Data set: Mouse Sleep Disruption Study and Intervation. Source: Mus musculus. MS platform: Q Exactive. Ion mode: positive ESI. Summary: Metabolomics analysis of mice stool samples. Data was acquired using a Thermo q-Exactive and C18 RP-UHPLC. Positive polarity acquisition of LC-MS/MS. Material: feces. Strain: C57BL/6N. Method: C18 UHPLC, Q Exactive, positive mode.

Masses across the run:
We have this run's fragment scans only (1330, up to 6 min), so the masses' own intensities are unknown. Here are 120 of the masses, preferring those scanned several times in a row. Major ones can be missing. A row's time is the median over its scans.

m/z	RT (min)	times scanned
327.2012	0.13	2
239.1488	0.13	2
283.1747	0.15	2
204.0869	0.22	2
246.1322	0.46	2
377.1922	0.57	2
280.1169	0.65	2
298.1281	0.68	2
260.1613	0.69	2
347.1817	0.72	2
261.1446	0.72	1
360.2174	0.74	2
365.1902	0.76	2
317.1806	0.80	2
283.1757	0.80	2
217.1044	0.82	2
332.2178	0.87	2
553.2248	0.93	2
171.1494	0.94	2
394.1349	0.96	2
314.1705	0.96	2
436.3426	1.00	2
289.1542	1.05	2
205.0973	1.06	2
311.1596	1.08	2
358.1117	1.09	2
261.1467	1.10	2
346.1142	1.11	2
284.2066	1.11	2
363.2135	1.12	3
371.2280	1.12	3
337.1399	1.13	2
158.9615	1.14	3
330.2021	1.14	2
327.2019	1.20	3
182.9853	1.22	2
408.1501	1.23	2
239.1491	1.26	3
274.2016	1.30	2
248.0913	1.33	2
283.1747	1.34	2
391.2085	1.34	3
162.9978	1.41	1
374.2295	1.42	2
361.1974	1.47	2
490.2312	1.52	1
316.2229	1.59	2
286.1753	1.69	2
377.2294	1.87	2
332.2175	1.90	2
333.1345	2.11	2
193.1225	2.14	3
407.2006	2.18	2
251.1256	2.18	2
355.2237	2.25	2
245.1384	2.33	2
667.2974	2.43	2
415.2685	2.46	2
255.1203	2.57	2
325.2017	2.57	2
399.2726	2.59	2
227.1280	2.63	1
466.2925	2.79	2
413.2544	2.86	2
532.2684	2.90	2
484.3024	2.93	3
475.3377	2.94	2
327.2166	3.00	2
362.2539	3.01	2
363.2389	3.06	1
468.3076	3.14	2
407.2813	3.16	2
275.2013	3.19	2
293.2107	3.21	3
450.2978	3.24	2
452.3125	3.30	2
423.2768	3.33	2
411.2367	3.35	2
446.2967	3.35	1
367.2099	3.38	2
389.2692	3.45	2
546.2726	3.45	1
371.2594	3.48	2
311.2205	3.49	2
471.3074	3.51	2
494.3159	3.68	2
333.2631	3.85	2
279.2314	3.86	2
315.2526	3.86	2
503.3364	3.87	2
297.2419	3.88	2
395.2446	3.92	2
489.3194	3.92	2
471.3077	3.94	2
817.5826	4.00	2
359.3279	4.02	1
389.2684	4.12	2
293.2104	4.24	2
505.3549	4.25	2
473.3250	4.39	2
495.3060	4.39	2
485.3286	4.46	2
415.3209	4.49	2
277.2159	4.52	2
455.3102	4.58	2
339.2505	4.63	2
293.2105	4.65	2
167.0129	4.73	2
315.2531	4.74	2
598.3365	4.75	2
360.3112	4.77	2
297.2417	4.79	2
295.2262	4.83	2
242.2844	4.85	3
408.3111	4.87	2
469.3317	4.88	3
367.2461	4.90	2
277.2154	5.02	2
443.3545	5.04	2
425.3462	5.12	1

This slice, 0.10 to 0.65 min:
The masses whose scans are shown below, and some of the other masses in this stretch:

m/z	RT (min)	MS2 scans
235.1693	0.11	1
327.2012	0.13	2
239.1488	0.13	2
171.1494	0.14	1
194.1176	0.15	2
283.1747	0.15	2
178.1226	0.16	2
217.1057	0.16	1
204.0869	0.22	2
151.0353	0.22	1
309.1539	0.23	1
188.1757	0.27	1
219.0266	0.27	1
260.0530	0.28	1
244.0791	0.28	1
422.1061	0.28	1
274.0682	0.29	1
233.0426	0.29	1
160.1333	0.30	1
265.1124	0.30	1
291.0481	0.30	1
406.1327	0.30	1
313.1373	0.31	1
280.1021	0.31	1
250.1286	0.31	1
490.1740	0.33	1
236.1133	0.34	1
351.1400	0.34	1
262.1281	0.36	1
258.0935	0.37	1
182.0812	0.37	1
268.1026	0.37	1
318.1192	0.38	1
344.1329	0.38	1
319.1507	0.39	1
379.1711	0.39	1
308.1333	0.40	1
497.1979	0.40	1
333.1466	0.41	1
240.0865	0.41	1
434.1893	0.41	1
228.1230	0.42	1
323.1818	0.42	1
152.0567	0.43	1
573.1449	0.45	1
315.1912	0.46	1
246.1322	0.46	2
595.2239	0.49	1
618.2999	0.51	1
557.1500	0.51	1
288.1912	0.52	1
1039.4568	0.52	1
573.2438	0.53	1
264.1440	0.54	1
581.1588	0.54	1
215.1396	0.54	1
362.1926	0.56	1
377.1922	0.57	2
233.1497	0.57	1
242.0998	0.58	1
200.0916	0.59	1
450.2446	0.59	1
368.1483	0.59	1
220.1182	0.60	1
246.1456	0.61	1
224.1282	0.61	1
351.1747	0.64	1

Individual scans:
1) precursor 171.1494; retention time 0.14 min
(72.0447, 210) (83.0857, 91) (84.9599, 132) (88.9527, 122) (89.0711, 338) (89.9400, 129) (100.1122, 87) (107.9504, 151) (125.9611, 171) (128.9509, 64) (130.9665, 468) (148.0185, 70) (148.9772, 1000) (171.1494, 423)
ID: Ion formula probably C9H19N2O+. Some main peaks are unassigned, so the spectrum may be mixed.

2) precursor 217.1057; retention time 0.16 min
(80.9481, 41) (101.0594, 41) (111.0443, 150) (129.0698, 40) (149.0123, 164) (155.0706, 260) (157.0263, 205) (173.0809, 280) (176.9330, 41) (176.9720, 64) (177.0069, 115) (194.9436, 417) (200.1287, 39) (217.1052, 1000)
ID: Ion formula probably C9H14N4NaO+. A better scan would help confirm this.

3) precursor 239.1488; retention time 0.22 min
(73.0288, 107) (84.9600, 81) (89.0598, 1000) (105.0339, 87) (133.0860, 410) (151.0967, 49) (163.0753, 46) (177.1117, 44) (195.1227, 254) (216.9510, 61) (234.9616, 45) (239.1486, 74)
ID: Likely pentaethylene glycol, OCCOCCOCCOCCOCCO (C10H22O6, [M+H]+). (p = 0.86). Likely class: Organooxygen compounds.
Chance of each structure for C10H22O6 [M+H]+: pentaethylene glycol, OCCOCCOCCOCCOCCO (86%) | other (14%)
Annotated peaks: 239.1486 C10H23O6+ (precursor) | 195.1227 C8H19O5+ (loss of C2H4O) | 177.1117 C8H17O4+ (loss of C2H6O2) | 151.0967 C6H15O4+ (loss of C4H8O2) | 133.0860 C6H13O3+ | 105.0339 C7H5O+ | 89.0598 C4H9O2+ | 73.0288 C3H5O2+

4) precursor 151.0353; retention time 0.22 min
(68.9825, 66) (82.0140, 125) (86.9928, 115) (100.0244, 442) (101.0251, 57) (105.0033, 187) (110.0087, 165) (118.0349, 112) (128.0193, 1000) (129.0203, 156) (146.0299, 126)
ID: Likely magnesium adduct ion: MgC5H7N2O2+. (p = 0.79)

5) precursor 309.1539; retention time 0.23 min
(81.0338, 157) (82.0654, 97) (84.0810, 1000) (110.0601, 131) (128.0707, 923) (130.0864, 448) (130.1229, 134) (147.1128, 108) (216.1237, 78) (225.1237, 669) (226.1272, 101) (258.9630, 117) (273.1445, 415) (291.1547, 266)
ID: Low-mass fragments fit 147.1128 C6H15N2O2+, 130.1229 C7H16NO+, 130.0864 C6H12NO2+, 128.0707 C6H10NO2+, 110.0601 C6H8NO+, 84.0810 C5H10N+, 82.0654 C5H8N+, 81.0338 C5H5O+. Often a marker: 84.0810 (lysine or pipecolate immonium); isomers are possible. No formula scored well. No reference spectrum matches.

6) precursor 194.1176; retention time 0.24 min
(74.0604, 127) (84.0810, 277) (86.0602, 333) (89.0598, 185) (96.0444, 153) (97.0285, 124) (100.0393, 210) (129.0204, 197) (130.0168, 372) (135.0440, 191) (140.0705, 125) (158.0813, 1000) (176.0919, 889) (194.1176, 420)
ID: The ion is C11H16NO2+. A better scan would help confirm this. Some main peaks are unassigned, so the spectrum may be mixed.

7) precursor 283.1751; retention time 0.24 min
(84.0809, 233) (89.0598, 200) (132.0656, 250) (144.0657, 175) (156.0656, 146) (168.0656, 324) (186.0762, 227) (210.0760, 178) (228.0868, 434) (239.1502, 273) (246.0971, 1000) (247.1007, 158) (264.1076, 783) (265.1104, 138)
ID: Low-mass fragments fit 156.0656 C7H10NO3+, 144.0657 C6H10NO3+, 132.0656 C5H10NO3+, 89.0598 C4H9O2+, 84.0809 C5H10N+. Often a marker: 89.0598 (polyethylene glycol unit), 84.0809 (lysine or pipecolate immonium); isomers are possible. No formula scored well. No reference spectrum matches.

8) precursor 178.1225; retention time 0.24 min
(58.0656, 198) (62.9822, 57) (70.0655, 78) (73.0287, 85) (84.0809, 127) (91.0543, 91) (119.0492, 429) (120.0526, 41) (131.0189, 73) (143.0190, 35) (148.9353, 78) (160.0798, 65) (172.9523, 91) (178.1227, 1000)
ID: C11H16NO+; most likely C11H15NO as [M+H]+. No structure assigned. (p = 0.84).
Annotated peaks: 178.1227 C11H16NO+ (precursor) | 119.0492 C8H7O+ (loss of C3H9N) | 91.0543 C7H7+ (loss of C4H9NO) | 84.0809 C5H10N+ (loss of C6H6O) | 70.0655 C4H8N+ | 58.0656 C3H8N+

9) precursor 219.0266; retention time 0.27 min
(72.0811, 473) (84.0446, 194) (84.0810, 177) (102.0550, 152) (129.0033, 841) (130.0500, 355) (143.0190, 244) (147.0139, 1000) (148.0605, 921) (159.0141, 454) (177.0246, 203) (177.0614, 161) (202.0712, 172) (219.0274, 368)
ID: Low-mass fragments fit 130.0500 C5H8NO3+, 102.0550 C4H8NO2+, 84.0446 C4H6NO+. Often a marker: 84.0446 (glutamate or glutamine fragment); isomers are possible. No formula scored well. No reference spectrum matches.

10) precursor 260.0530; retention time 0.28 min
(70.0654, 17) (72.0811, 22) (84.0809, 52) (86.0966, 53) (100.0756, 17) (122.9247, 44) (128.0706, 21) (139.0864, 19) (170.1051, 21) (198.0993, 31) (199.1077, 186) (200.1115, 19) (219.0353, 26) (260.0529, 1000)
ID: Ion formula probably C8H15KNO6+. Another ion of the same compound would help confirm this.

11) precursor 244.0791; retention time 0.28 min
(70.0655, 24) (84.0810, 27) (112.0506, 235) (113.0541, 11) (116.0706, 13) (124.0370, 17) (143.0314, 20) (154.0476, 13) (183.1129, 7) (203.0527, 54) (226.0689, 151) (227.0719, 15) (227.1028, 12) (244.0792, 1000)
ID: [M+Na]+ of C8H15NO6; a weak lead is N-acetylglucosamine, CC(=O)NC1C(O)OC(CO)C(O)C1O or something close to it. (p = 0.55). Likely class: Organooxygen compounds.
Chance of each structure for C8H15NO6 [M+Na]+: N-acetylglucosamine, CC(=O)NC1C(O)OC(CO)C(O)C1O (36%) | N-Acetyl-D-Mannosamine, CC(=O)NC(C=O)C(O)C(O)C(O)CO (12%) | other (52%)
Annotated peaks: 244.0792 C8H15NNaO6+ (precursor) | 226.0689 C8H13NNaO5+ (loss of H2O) | 203.0527 C6H12NaO6+ (loss of C2H3N) | 154.0476 C5H9NNaO3+ (loss of C3H6O3) | 143.0314 C4H8NaO4+ | 124.0370 C4H7NNaO2+ | 116.0706 C5H10NO2+ | 84.0810 C5H10N+ | 70.0655 C4H8N+

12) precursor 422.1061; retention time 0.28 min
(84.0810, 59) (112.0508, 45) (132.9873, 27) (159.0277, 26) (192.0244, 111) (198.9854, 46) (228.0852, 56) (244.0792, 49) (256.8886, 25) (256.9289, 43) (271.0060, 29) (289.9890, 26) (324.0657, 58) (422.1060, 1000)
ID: Low-mass fragments fit 84.0810 C5H10N+. Often a marker: 84.0810 (lysine or pipecolate immonium); isomers are possible. No formula scored well. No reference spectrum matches.

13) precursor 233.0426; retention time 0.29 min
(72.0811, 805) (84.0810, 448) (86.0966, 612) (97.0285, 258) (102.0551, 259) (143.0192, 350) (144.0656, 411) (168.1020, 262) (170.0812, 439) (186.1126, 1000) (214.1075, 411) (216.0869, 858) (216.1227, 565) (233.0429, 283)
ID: Low-mass fragments fit 144.0656 C6H10NO3+, 102.0551 C4H8NO2+, 97.0285 C5H5O2+, 84.0810 C5H10N+, 72.0811 C4H10N+. Often a marker: 84.0810 (lysine or pipecolate immonium); isomers are possible. No formula scored well. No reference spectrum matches.

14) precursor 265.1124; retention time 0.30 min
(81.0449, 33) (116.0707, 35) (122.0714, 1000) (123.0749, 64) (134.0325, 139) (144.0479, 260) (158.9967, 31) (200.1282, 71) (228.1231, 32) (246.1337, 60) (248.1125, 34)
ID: The ion is C12H17N4OS+. (p = 0.98). Likely class: Diazines. A better scan would help confirm this.
Annotated peaks: 144.0479 C6H10NOS+ | 122.0714 C6H8N3+

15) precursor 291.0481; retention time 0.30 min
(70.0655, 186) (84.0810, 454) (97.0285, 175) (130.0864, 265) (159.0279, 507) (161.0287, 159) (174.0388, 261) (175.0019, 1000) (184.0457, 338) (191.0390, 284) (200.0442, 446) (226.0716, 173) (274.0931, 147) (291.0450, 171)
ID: Low-mass fragments fit 130.0864 C6H12NO2+, 97.0285 C5H5O2+, 84.0810 C5H10N+, 70.0655 C4H8N+. Often a marker: 84.0810 (lysine or pipecolate immonium), 70.0655 (proline immonium); isomers are possible. No formula scored well. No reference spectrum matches.

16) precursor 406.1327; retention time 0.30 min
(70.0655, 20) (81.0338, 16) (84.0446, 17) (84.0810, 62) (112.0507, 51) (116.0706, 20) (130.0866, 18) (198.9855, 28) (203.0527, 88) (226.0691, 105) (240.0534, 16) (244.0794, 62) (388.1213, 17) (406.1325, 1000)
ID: Likely Glycan Lacto-N-biose, CC(=O)NC1C(O)OC(CO)C(O)C1OC1OC(CO)C(O)C(O)C1O or a close isomer (C14H25NO11, [M+Na]+). (p = 0.80). Likely class: Organooxygen compounds.
Chance of each structure for C14H25NO11 [M+Na]+: Glycan Lacto-N-biose, CC(=O)NC1C(O)OC(CO)C(O)C1OC1OC(CO)C(O)C(O)C1O (9%) | GlcNAcbeta1-3Galbeta, CC(=O)NC1C(OC2C(O)C(O)OC(CO)C2O)OC(CO)C(O)C1O (7%) | other (84%)
Annotated peaks: 406.1325 C14H25NNaO11+ (precursor) | 388.1213 C14H23NNaO10+ (loss of H2O) | 244.0794 C8H15NNaO6+ | 226.0691 C8H13NNaO5+ | 203.0527 C6H12NaO6+ | 198.9855 C5H4NaO7+ | 130.0866 C6H12NO2+ | 116.0706 C5H10NO2+ | 84.0810 C5H10N+ | 84.0446 C4H6NO+ | 81.0338 C5H5O+ | 70.0655 C4H8N+

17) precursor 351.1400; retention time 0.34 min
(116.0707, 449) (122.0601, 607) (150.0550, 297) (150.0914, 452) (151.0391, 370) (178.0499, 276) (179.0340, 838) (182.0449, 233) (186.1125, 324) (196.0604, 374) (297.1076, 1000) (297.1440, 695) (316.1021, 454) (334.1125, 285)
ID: C13H23N2O9+; most likely C13H22N2O9 as [M+H]+. No structure assigned. (p = 0.83).
Annotated peaks: 334.1125 C13H20NO9+ (loss of NH3) | 316.1021 C13H18NO8+ (loss of H2O + NH3) | 297.1076 C13H17N2O6+ (loss of 3 H2O) | 186.1125 C9H16NO3+ | 182.0449 C8H8NO4+ | 179.0340 C9H7O4+ | 178.0499 C9H8NO3+ | 151.0391 C8H7O3+ | 150.0914 C9H12NO+ | 150.0550 C8H8NO2+ | 122.0601 C7H8NO+ | 116.0707 C5H10NO2+

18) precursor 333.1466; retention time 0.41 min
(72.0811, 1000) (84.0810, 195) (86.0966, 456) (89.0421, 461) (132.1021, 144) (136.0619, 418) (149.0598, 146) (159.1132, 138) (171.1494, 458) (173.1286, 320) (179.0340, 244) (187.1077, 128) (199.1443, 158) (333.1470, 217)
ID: Low-mass fragments fit 159.1132 C7H15N2O2+, 136.0619 C5H6N5+, 132.1021 C6H14NO2+, 86.0966 C5H12N+, 84.0810 C5H10N+, 72.0811 C4H10N+. Often a marker: 136.0619 (protonated adenine), 86.0966 (leucine or isoleucine immonium), 84.0810 (lysine or pipecolate immonium); isomers are possible. No formula scored well. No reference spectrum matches.

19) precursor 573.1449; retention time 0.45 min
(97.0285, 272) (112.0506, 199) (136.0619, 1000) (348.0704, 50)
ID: [M+H]+ of C19H25N8O11P; a weak lead is Nc1ccn(C2OC(CO)C(O)C2OP(=O)(O)OCC2OC(n3cnc4c(N)ncnc43)C(O)C2O)c(=O)n1 or something close to it. (p = 0.53). Likely class: Pyrimidine nucleotides.
Annotated peaks: 136.0619 C5H6N5+ | 112.0506 C4H6N3O+ | 97.0285 C5H5O2+

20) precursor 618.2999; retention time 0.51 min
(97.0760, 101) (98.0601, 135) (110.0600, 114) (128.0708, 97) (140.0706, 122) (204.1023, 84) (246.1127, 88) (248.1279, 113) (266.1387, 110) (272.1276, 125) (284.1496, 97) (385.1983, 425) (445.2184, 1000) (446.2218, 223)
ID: Low-mass fragments fit 128.0708 C6H10NO2+, 98.0601 C5H8NO+, 97.0760 C5H9N2+. No formula scored well. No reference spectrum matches.

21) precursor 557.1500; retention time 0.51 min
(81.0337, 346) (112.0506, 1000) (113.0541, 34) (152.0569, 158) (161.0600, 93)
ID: Low-mass fragments fit 112.0506 C4H6N3O+, 81.0337 C5H5O+. Formula candidates: C19H26N8O10P+ 0.11. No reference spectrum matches.

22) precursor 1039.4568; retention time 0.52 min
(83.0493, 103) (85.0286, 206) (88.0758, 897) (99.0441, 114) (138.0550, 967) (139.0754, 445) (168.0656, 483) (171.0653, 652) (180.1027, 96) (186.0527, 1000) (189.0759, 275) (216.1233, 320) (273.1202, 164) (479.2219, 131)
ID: Low-mass fragments fit 99.0441 C5H7O2+, 88.0758 C4H10NO+, 85.0286 C4H5O2+, 83.0493 C5H7O+. No formula scored well. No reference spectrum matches.

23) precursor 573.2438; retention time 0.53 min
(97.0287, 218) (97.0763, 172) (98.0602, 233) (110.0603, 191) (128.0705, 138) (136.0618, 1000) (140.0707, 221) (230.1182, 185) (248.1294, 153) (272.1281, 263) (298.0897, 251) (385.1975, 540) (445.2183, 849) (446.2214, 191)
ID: Low-mass fragments fit 110.0603 C6H8NO+, 98.0602 C5H8NO+, 97.0763 C5H9N2+, 97.0287 C5H5O2+. No formula scored well. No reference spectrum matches.

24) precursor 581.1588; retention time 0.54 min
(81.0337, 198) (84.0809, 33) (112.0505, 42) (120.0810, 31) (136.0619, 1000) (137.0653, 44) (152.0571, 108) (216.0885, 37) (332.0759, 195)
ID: [M+H]+ of C20H25N10O9P; a weak lead is Nc1nc2c(ncn2C2CC(OP(=O)(O)OCC3OC(n4cnc5c(N)ncnc54)CC3O)C(CO)O2)c(=O)[nH]1 or something close to it. (p = 0.52). Likely class: Purine nucleotides.
Chance of each structure for C20H25N10O9P [M+H]+: Nc1nc2c(ncn2C2CC(OP(=O)(O)OCC3OC(n4cnc5c(N)ncnc54)CC3O)C(CO)O2)c(=O)[nH]1 (23%) | Nc1nc2c(ncn2C2CC(O)C(COP(=O)(O)OC3CC(n4cnc5c(N)ncnc54)OC3CO)O2)c(=O)[nH]1 (21%) | Nc1nc2c(ncn2C2CC(O)C(COP(=O)(O)OCC3OC(n4cnc5c(N)ncnc54)CC3O)O2)c(=O)[nH]1 (6%) | other (50%)
Annotated peaks: 152.0571 C5H6N5O+ | 136.0619 C5H6N5+ | 112.0505 C4H6N3O+ | 81.0337 C5H5O+

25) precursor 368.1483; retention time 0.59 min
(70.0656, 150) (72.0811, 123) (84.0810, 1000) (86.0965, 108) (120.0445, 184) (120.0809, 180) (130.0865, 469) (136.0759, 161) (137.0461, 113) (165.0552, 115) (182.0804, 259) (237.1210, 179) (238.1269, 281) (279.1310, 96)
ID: Low-mass fragments fit 136.0759 C8H10NO+, 130.0865 C6H12NO2+, 120.0809 C8H10N+, 86.0965 C5H12N+, 84.0810 C5H10N+, 72.0811 C4H10N+, 70.0656 C4H8N+. Often a marker: 136.0759 (tyrosine immonium), 120.0809 (phenylalanine immonium), 84.0810 (lysine or pipecolate immonium); isomers are possible. Formula candidates: C13H26N3O7S+ 0.10. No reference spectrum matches.

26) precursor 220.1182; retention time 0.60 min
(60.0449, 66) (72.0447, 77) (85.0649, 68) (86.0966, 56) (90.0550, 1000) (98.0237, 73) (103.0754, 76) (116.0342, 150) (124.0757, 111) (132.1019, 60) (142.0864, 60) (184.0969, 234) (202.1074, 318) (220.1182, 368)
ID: [M+H]+ of pantothenic acid (C9H17NO5); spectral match. CC(C)(CO)C(O)C(=O)NCCC(=O)O No standard was run, so an isomer is possible.
Annotated peaks: 220.1182 C9H18NO5+ (precursor) | 202.1074 C9H16NO4+ (loss of H2O) | 184.0969 C9H14NO3+ (loss of 2 H2O) | 142.0864 C7H12NO2+ (loss of C2H6O3) | 124.0757 C7H10NO+ | 116.0342 C4H6NO3+ | 103.0754 C5H11O2+ | 98.0237 C4H4NO2+ | 90.0550 C3H8NO2+ | 86.0966 C5H12N+ | 85.0649 C5H9O+ | 72.0447 C3H6NO+

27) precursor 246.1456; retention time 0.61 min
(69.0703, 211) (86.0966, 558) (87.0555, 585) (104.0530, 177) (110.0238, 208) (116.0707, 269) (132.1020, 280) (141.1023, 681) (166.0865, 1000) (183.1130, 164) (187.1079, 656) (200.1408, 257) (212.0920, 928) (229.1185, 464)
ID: C10H20N3O4+; most likely C10H19N3O4 as [M+H]+. No structure assigned. (p = 0.97). Likely class: Carboxylic acids and derivatives.
Chance of each structure for C10H19N3O4 [M+H]+: Asparaginyl-Isoleucine, CCC(C)C(NC(=O)C(N)CC(N)=O)C(=O)O (18%) | Asn-Leu, CC(C)CC(NC(=O)C(N)CC(N)=O)C(=O)O (4%) | other (78%)
Annotated peaks: 229.1185 C10H17N2O4+ (loss of NH3) | 187.1079 C8H15N2O3+ (loss of C2H5NO) | 183.1130 C9H15N2O2+ (loss of CH5NO2) | 166.0865 C9H12NO2+ | 141.1023 C7H13N2O+ | 132.1020 C6H14NO2+ | 116.0707 C5H10NO2+ | 110.0238 C5H4NO2+ | 87.0555 C3H7N2O+ | 86.0966 C5H12N+ | 69.0703 C5H9+

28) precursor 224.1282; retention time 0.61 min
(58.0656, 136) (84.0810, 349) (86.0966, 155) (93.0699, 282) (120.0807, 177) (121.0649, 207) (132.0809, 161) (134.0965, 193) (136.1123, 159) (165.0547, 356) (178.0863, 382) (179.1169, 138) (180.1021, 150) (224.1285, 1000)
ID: The ion is C12H18NO3+. (p = 0.98).
Annotated peaks: 224.1285 C12H18NO3+ (precursor) | 180.1021 C10H14NO2+ (loss of C2H4O) | 178.0863 C10H12NO2+ (loss of C2H6O) | 165.0547 C9H9O3+ (loss of C3H9N) | 136.1123 C9H14N+ (loss of C3H4O3) | 134.0965 C9H12N+ (loss of C3H6O3) | 132.0809 C9H10N+ (loss of C3H8O3) | 121.0649 C8H9O+ | 120.0807 C8H10N+ | 93.0699 C7H9+ | 86.0966 C5H12N+ | 84.0810 C5H10N+ | 58.0656 C3H8N+

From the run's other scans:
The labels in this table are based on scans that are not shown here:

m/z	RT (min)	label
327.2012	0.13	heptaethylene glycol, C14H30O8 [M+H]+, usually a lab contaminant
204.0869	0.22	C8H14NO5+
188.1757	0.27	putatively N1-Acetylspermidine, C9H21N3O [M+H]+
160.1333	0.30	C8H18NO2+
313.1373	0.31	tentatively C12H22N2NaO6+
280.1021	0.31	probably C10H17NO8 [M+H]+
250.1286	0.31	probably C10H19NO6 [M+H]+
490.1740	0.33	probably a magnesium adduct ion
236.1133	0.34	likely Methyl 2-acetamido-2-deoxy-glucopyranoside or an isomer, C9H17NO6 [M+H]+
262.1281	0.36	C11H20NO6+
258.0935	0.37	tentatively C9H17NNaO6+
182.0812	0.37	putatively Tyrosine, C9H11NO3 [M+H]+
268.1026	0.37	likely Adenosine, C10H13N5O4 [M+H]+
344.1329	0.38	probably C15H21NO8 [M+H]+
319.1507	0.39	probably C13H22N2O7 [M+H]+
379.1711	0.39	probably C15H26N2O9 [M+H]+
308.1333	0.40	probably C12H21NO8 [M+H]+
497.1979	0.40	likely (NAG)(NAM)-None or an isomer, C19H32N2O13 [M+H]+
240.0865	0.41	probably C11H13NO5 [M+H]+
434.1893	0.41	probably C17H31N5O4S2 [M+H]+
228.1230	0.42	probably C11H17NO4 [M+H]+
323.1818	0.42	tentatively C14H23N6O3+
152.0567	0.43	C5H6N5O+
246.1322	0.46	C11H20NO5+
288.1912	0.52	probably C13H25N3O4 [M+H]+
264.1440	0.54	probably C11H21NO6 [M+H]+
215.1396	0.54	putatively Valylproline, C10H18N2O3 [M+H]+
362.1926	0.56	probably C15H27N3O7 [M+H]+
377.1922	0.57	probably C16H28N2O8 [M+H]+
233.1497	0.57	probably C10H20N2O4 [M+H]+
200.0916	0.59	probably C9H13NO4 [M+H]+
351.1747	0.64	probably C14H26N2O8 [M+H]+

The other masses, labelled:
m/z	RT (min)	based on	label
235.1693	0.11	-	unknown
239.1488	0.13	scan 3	likely pentaethylene glycol, C10H22O6 [M+H]+, usually a lab contaminant
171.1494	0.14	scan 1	tentatively C9H19N2O+ (the spectrum may be mixed)
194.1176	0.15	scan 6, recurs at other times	probably C11H16NO2+ (the spectrum may be mixed) (perhaps background, or a peak's tail)
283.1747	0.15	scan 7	unknown
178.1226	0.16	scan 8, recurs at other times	probably C11H15NO [M+H]+ (perhaps background, or a peak's tail)
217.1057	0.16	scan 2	tentatively C9H14N4NaO+
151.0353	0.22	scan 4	probably a magnesium adduct ion
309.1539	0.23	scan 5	unknown
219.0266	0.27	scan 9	unknown
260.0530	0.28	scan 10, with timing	probably [M+K]+ of the molecule that gives 244.0791 (tentatively N-acetylglucosamine or an isomer)
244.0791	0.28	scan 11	tentatively N-acetylglucosamine or an isomer, C8H15NO6 [M+Na]+
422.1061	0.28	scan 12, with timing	probably [M+K]+ of the molecule that gives 406.1327 (likely Glycan Lacto-N-biose or an isomer)
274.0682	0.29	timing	probably [M+K]+ of the molecule that gives 236.1133 (likely Methyl 2-acetamido-2-deoxy-glucopyranoside or an isomer)
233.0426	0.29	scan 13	unknown
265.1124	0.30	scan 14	probably C12H17N4OS+
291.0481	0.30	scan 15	unknown
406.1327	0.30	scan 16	likely Glycan Lacto-N-biose or an isomer, C14H25NO11 [M+Na]+
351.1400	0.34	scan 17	probably C13H22N2O9 [M+H]+
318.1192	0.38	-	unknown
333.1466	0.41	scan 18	unknown
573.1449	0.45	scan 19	tentatively Nc1ccn(C2OC(CO)C(O)C2OP(=O)(O)OCC2OC(n3cnc4c(N)ncnc43)C(O)C2O)c(=O)n1 or an isomer, C19H25N8O11P [M+H]+
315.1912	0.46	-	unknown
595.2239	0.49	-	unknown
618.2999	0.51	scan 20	unknown
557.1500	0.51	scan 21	unknown
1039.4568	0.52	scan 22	unknown
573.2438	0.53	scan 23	unknown
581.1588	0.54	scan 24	tentatively Nc1nc2c(ncn2C2CC(OP(=O)(O)OCC3OC(n4cnc5c(N)ncnc54)CC3O)C(CO)O2)c(=O)[nH]1 or an isomer, C20H25N10O9P [M+H]+
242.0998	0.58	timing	probably [M+Na]+ of the molecule that gives 220.1182 (putatively pantothenic acid)
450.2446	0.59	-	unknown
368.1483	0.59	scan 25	unknown
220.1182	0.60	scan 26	putatively pantothenic acid, C9H17NO5 [M+H]+
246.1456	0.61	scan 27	probably C10H19N3O4 [M+H]+
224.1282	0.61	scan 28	C12H18NO3+

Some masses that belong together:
- At 0.28 min, 2 masses probably come from one molecule, tentatively N-acetylglucosamine or an isomer (C8H15NO6): 244.0791 [M+Na]+ and 260.0530 [M+K]+.
- At 0.30 min, 2 masses probably come from one molecule, likely Glycan Lacto-N-biose or an isomer (C14H25NO11): 406.1327 [M+Na]+ and 422.1061 [M+K]+.
- At 0.34 min, 2 masses probably come from one molecule, likely Methyl 2-acetamido-2-deoxy-glucopyranoside or an isomer (C9H17NO6): 236.1133 [M+H]+ and 274.0682 [M+K]+.
- At 0.60 min, 2 masses probably come from one molecule, putatively pantothenic acid (C9H17NO5): 220.1182 [M+H]+ and 242.0998 [M+Na]+.